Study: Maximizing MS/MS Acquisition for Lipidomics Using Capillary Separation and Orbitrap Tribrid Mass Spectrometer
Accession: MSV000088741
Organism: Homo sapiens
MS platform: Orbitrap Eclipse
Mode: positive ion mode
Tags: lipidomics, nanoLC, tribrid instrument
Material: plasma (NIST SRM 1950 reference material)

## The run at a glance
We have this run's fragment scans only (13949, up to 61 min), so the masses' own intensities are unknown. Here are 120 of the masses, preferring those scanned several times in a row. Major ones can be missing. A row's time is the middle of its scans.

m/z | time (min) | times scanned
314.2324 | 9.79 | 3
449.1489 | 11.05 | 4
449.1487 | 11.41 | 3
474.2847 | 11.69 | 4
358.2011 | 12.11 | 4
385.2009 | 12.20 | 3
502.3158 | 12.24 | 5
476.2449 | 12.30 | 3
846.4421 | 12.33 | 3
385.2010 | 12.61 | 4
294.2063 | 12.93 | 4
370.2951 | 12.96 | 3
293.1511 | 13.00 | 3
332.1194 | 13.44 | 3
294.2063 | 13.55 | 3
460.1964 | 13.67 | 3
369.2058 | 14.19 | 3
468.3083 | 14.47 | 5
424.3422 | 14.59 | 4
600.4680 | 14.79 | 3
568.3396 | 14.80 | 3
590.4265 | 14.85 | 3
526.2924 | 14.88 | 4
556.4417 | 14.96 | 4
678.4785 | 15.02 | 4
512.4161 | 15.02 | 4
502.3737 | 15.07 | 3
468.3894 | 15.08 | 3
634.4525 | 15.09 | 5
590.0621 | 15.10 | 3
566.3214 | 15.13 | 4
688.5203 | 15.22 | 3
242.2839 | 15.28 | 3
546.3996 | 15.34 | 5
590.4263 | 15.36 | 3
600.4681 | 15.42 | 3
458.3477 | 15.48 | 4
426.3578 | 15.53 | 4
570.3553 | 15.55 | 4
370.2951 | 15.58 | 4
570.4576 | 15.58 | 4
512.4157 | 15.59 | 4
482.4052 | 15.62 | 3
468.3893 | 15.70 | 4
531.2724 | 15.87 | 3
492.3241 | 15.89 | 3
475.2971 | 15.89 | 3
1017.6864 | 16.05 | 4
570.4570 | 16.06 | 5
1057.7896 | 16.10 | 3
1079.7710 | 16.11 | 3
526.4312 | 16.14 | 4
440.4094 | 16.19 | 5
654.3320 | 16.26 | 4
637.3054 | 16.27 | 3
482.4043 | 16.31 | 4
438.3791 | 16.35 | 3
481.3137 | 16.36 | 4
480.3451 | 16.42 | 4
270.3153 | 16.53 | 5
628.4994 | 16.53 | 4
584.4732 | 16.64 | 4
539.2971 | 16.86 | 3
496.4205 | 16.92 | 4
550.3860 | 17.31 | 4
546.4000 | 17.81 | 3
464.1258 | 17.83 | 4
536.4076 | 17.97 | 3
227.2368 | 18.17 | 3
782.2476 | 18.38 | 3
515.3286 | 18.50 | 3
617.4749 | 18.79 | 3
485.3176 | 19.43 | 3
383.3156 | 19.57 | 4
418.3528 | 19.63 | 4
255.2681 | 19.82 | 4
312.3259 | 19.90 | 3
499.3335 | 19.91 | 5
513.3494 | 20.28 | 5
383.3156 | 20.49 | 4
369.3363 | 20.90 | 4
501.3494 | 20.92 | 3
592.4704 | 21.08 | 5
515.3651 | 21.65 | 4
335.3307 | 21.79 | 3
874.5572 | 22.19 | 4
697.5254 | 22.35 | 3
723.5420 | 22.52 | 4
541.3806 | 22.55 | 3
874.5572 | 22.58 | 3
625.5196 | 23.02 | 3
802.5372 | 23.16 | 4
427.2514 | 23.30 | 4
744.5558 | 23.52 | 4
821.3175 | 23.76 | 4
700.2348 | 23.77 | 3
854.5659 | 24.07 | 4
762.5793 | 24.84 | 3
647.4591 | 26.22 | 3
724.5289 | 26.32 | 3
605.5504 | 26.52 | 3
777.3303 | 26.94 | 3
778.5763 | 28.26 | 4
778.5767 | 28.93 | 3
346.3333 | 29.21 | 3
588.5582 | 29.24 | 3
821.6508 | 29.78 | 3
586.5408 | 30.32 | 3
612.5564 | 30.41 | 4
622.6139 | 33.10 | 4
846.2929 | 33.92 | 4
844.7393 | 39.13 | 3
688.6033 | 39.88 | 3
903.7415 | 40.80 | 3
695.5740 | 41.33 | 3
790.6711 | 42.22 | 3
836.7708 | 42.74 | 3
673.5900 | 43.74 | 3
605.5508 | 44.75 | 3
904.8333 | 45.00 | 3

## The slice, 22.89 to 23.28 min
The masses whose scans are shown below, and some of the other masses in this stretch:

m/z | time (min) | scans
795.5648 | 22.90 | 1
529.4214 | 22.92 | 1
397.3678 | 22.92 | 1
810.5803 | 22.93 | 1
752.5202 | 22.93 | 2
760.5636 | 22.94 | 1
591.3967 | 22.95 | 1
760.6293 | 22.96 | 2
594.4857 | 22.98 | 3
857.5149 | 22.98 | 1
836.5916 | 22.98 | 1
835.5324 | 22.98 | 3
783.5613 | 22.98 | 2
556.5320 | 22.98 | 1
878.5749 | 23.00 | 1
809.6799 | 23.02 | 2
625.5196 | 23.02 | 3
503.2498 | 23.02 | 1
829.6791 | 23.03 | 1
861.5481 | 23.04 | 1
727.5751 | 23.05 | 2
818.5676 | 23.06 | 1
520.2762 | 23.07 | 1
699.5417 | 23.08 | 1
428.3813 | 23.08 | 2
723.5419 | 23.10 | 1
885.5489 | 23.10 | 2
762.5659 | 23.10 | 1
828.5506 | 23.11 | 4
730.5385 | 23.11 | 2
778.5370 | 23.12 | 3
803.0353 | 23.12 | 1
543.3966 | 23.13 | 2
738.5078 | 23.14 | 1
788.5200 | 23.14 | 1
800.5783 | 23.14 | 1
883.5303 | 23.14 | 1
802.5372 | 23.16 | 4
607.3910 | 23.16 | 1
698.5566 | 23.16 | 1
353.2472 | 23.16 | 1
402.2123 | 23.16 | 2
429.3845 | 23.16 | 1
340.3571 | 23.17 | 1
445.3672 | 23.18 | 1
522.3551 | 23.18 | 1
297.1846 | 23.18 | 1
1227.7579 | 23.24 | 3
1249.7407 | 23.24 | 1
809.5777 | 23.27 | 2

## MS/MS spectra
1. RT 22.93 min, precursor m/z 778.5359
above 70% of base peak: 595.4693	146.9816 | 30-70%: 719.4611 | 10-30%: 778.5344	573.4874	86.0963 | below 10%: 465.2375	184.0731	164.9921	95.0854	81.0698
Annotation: Ion formula probably C42H78NNaO8P+. Class: Glycerophospholipids.
Peaks: 86.0963 C5H12N+; 146.9816 C2H5NaO4P+; 465.2375 C23H39NaO6P+; 573.4874 C37H65O4+; 719.4611 C39H69NaO8P+; 778.5344 precursor

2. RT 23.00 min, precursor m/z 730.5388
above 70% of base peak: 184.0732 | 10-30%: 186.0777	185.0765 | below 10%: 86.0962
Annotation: Level 3: PC 32:2 | C40H76NO8P | [M+H]+. Sum composition; the individual chains are not resolved.
Peaks: 184.0732 C5H15NO4P+

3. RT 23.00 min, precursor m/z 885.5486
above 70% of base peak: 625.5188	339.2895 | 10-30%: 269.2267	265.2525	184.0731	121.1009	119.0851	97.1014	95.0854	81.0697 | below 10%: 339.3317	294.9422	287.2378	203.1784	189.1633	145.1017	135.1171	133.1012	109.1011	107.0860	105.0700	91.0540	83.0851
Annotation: Ion C47H82O13P+, likely [M+H]+ of C47H81O13P; structure open. Class: Glycerophospholipids.
Peaks: 81.0697 C6H9+; 83.0851 C6H11+; 91.0540 C7H7+; 95.0854 C7H11+; 97.1014 C7H13+; 105.0700 C8H9+; 107.0860 C8H11+; 109.1011 C8H13+; 119.0851 C9H11+; 121.1009 C9H13+; 133.1012 C10H13+; 135.1171 C10H15+; 145.1017 C11H13+; 189.1633 C14H21+; 203.1784 C15H23+; 265.2525 C18H33O+; 339.2895 C21H39O3+; 625.5188 C41H69O4+

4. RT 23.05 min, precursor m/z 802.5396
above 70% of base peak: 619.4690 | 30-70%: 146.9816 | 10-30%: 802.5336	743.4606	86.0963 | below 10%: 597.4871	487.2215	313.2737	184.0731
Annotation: Ion C44H78NNaO8P+, likely [M+Na]+ of C44H78NO8P; structure open. Class: Glycerophospholipids.
Peaks: 86.0963 C5H12N+; 146.9816 C2H5NaO4P+; 313.2737 C19H37O3+; 597.4871 C39H65O4+; 743.4606 C41H69NaO8P+; 802.5336 precursor

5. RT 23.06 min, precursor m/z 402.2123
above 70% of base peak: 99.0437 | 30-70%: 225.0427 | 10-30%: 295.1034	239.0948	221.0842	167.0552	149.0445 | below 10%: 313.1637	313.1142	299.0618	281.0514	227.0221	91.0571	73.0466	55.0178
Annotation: Reads as siloxane background ion.

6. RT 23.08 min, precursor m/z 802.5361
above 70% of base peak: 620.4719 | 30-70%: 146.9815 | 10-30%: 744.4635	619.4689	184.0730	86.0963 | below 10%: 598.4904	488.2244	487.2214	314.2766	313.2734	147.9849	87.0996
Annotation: Composition C44H78NNaO8P+; not identified further. Class: Glycerophospholipids.
Peaks: 86.0963 C5H12N+; 146.9815 C2H5NaO4P+; 313.2734 C19H37O3+; 598.4904 C33H70NNaO4P+

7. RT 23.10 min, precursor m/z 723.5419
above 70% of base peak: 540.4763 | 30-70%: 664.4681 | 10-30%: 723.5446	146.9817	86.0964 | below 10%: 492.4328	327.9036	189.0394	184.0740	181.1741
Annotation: [M+Na]+ of SM 34:2;O2, C39H77N2O6P.
Peaks: 86.0964 C5H12N+; 146.9817 C2H5NaO4P+; 540.4763 C36H62NO2+; 664.4681 C36H68NNaO6P+; 723.5446 precursor

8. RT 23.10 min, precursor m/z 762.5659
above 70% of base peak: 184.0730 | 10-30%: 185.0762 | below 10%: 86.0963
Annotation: Tentatively the lipid PC 33:1;O (C41H81NO9P, [M]+).
Peaks: 86.0963 C5H12N+; 184.0730 C5H15NO4P+

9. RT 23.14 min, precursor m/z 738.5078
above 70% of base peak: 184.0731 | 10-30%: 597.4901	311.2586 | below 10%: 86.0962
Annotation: Composition C41H73NO8P+; not identified further. Class: Glycerophospholipids.
Peaks: 184.0731 C5H15NO4P+

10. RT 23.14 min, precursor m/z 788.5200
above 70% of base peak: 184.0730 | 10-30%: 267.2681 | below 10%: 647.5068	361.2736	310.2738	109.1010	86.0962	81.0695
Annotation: Level 4: C45H75NO8P+.
Peaks: 86.0962 C5H12N+; 184.0730 C5H15NO4P+; 267.2681 C18H35O+; 310.2738 C19H36NO2+

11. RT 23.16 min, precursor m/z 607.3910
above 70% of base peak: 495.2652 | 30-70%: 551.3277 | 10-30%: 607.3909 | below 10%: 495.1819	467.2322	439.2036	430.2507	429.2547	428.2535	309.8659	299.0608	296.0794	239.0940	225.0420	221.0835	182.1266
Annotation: Ion C38H56O4P+, likely [M+H]+ of C38H55O4P; structure open.
Ranked candidates for C38H55O4P [M+H]+: CC(C)(C)c1ccc(OP(=O)(Oc2ccc(C(C)(C)C)cc2C(C)(C)C)Oc2ccc(C(C)(C)C)cc2C(C)(C)C)cc1 (in silico) 12%; (2-tert-butylphenyl) bis(2,4-ditert-butylphenyl) phosphate, CC(C)(C)c1ccc(OP(=O)(Oc2ccccc2C(C)(C)C)Oc2ccc(C(C)(C)C)cc2C(C)(C)C)c(C(C)(C)C)c1 4%; CC(C)(C)CC(C)(C)c1ccc(OP(=O)(Oc2ccc(C(C)(C)C)cc2)Oc2ccc(C(C)(C)CC(C)(C)C)cc2)cc1 (in silico) 3%; other 81%
Peaks: 439.2036 C26H32O4P+; 495.2652 C30H40O4P+; 551.3277 C34H48O4P+; 607.3909 precursor

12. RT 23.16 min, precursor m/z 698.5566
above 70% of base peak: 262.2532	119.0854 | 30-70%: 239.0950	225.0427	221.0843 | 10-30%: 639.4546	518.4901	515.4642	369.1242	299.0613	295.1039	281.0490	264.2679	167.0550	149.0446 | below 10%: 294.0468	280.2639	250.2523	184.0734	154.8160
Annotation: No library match. No formula scored well. Neutral losses: C6H12O6 to 518.4901. Fragments with one fitting formula: 119.0854 C9H11+.

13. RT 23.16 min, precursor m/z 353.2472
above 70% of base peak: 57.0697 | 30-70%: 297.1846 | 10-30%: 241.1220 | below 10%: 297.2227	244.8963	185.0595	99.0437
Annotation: Composition C24H33O2+; not identified further. Possibly formed in the source.
Peaks: 57.0697 C4H9+; 99.0437 C5H7O2+; 241.1220 C16H17O2+; 297.1846 C20H25O2+

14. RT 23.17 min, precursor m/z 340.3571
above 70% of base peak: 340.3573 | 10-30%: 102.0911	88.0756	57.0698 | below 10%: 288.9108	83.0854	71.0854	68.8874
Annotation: Ion C22H46NO+, likely [M+H]+ of C22H45NO; structure open.
Ranked candidates for C22H45NO [M+H]+: Docosanamide, CCCCCCCCCCCCCCCCCCCCCC(N)=O 10%; 4-octadecylmorpholine, CCCCCCCCCCCCCCCCCCN1CCOCC1 7%; other 83%
Peaks: 57.0698 C4H9+; 71.0854 C5H11+; 83.0854 C6H11+; 88.0756 C4H10NO+; 102.0911 C5H12NO+; 340.3573 precursor

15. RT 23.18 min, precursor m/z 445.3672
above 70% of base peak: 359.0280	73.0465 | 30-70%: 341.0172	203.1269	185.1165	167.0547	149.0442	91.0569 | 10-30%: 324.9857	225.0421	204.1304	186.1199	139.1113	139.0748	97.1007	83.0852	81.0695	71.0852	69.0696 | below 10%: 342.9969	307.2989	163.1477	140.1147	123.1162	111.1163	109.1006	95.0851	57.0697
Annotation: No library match. No formula scored well. Fragments with one fitting formula: 163.1477 C12H19+, 149.0442 C5H9O5+, 139.1113 C9H15O+, 123.1162 C9H15+, 111.1163 C8H15+, 109.1006 C8H13+, 97.1007 C7H13+, 95.0851 C7H11+, 83.0852 C6H11+, 81.0695 C6H9+, 71.0852 C5H11+, 69.0696 C5H9+, 57.0697 C4H9+.

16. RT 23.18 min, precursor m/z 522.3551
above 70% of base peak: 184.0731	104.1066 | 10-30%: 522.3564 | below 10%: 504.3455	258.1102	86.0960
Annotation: lysophosphatidylcholine; LPC 18:1; C26H52NO7P; [M+H]+. The chain is known only by its carbons and double bonds.
Peaks: 104.1066 C5H14NO+; 184.0731 C5H15NO4P+; 522.3564 precursor

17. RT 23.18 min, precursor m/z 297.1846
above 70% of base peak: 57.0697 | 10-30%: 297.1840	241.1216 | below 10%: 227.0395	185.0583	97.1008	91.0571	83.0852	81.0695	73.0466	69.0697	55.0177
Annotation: Ion C20H25O2+, likely [M+H]+ of C20H24O2; structure open.
Peaks: 57.0697 C4H9+; 241.1216 C16H17O2+; 297.1840 precursor

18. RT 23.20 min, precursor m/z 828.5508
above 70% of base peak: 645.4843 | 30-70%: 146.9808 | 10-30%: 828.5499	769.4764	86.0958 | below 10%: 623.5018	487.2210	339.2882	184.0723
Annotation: Ion C46H80NNaO8P+, likely [M+Na]+ of C46H80NO8P; structure open. Class: Glycerophospholipids.
Peaks: 86.0958 C5H12N+; 146.9808 C2H5NaO4P+; 339.2882 C21H39O3+; 623.5018 C41H67O4+; 769.4764 C43H71NaO8P+; 828.5499 precursor

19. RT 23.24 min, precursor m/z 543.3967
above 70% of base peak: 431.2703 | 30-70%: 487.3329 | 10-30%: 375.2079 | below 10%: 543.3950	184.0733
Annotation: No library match. Ranked ion formulas (unconfirmed): C34H56O3P+, score 0.53. Top candidate: [M+H]+ of C34H55O3P. Assuming C34H56O3P+: fragment formulas: 487.3329 C30H48O3P+, 431.2703 C26H40O3P+, 375.2079 C22H32O3P+. Neutral losses: C4H8 to 487.3329.

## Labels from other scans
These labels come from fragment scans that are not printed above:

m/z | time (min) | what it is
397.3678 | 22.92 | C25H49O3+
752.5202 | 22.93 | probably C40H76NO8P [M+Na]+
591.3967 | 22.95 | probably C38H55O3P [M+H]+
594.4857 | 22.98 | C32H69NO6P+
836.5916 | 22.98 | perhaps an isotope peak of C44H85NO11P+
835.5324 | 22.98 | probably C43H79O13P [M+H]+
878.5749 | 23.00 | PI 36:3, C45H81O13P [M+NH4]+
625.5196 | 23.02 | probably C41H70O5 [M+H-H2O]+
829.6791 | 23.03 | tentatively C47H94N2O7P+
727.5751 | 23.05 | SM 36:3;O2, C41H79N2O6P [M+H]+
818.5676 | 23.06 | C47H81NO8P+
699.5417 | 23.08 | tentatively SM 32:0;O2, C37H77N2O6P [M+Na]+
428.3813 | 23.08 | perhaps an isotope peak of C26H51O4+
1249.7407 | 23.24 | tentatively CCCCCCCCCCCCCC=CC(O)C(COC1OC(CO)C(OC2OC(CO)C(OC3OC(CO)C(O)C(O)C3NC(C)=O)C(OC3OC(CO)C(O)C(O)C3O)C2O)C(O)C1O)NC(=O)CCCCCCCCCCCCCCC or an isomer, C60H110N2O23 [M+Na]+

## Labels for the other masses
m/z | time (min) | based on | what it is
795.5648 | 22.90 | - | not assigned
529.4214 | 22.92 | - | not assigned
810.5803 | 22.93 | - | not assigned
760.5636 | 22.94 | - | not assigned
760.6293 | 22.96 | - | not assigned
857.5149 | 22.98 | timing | probably [M+Na]+ of the molecule that gives 835.5324 (C43H79O13P)
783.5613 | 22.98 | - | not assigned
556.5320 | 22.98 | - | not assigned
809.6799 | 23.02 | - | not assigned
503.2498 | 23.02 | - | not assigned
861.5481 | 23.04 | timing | probably [M+H]+ of the molecule that gives 878.5749 (PI 36:3)
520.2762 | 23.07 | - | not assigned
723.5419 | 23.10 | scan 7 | SM 34:2;O2, C39H77N2O6P [M+Na]+
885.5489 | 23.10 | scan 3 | probably C47H81O13P [M+H]+
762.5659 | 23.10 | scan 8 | tentatively PC 33:1;O, C41H81NO9P [M]+
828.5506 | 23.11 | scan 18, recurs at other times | probably C46H80NO8P [M+Na]+ (perhaps background, or a peak's tail)
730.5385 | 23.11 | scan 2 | PC 32:2, C40H76NO8P [M+H]+
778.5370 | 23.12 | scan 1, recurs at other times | tentatively C42H78NNaO8P+ (perhaps background, or a peak's tail)
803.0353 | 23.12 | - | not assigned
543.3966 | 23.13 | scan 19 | not assigned
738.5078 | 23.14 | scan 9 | C41H73NO8P+
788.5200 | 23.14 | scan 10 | C45H75NO8P+
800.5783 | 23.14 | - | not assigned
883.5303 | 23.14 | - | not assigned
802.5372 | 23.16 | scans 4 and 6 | probably C44H78NO8P [M+Na]+
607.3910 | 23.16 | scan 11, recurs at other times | probably C38H55O4P [M+H]+ (perhaps background, or a peak's tail)
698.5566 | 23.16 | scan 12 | not assigned
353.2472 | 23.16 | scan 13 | C24H33O2+
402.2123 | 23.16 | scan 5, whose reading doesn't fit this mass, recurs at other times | not assigned (perhaps background, or a peak's tail)
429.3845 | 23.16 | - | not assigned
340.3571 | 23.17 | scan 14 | probably C22H45NO [M+H]+
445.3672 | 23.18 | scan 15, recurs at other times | not assigned (perhaps background, or a peak's tail)
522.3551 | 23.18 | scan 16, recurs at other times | LPC 18:1, C26H52NO7P [M+H]+ (perhaps background, or a peak's tail)
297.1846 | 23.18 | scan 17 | probably C20H24O2 [M+H]+
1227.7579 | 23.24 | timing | probably [M+H]+ of the molecule that gives 1249.7407 (C60H110N2O23)
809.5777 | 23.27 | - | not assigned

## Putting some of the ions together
- At 22.98 min, 2 masses probably come from one molecule, C43H79O13P: 835.5324 [M+H]+ and 857.5149 [M+Na]+.
- At 23.00 min, 2 masses probably come from one molecule, PI 36:3 (C45H81O13P): 878.5749 [M+NH4]+ and 861.5481 [M+H]+.
- At 23.24 min, 2 masses probably come from one molecule, tentatively CCCCCCCCCCCCCC=CC(O)C(COC1OC(CO)C(OC2OC(CO)C(OC3OC(CO)C(O)C(O)C3NC(C)=O)C(OC3OC(CO)C(O)C(O)C3O)C2O)C(O)C1O)NC(=O)CCCCCCCCCCCCCCC or an isomer (C60H110N2O23): 1249.7407 [M+Na]+ and 1227.7579 [M+H]+.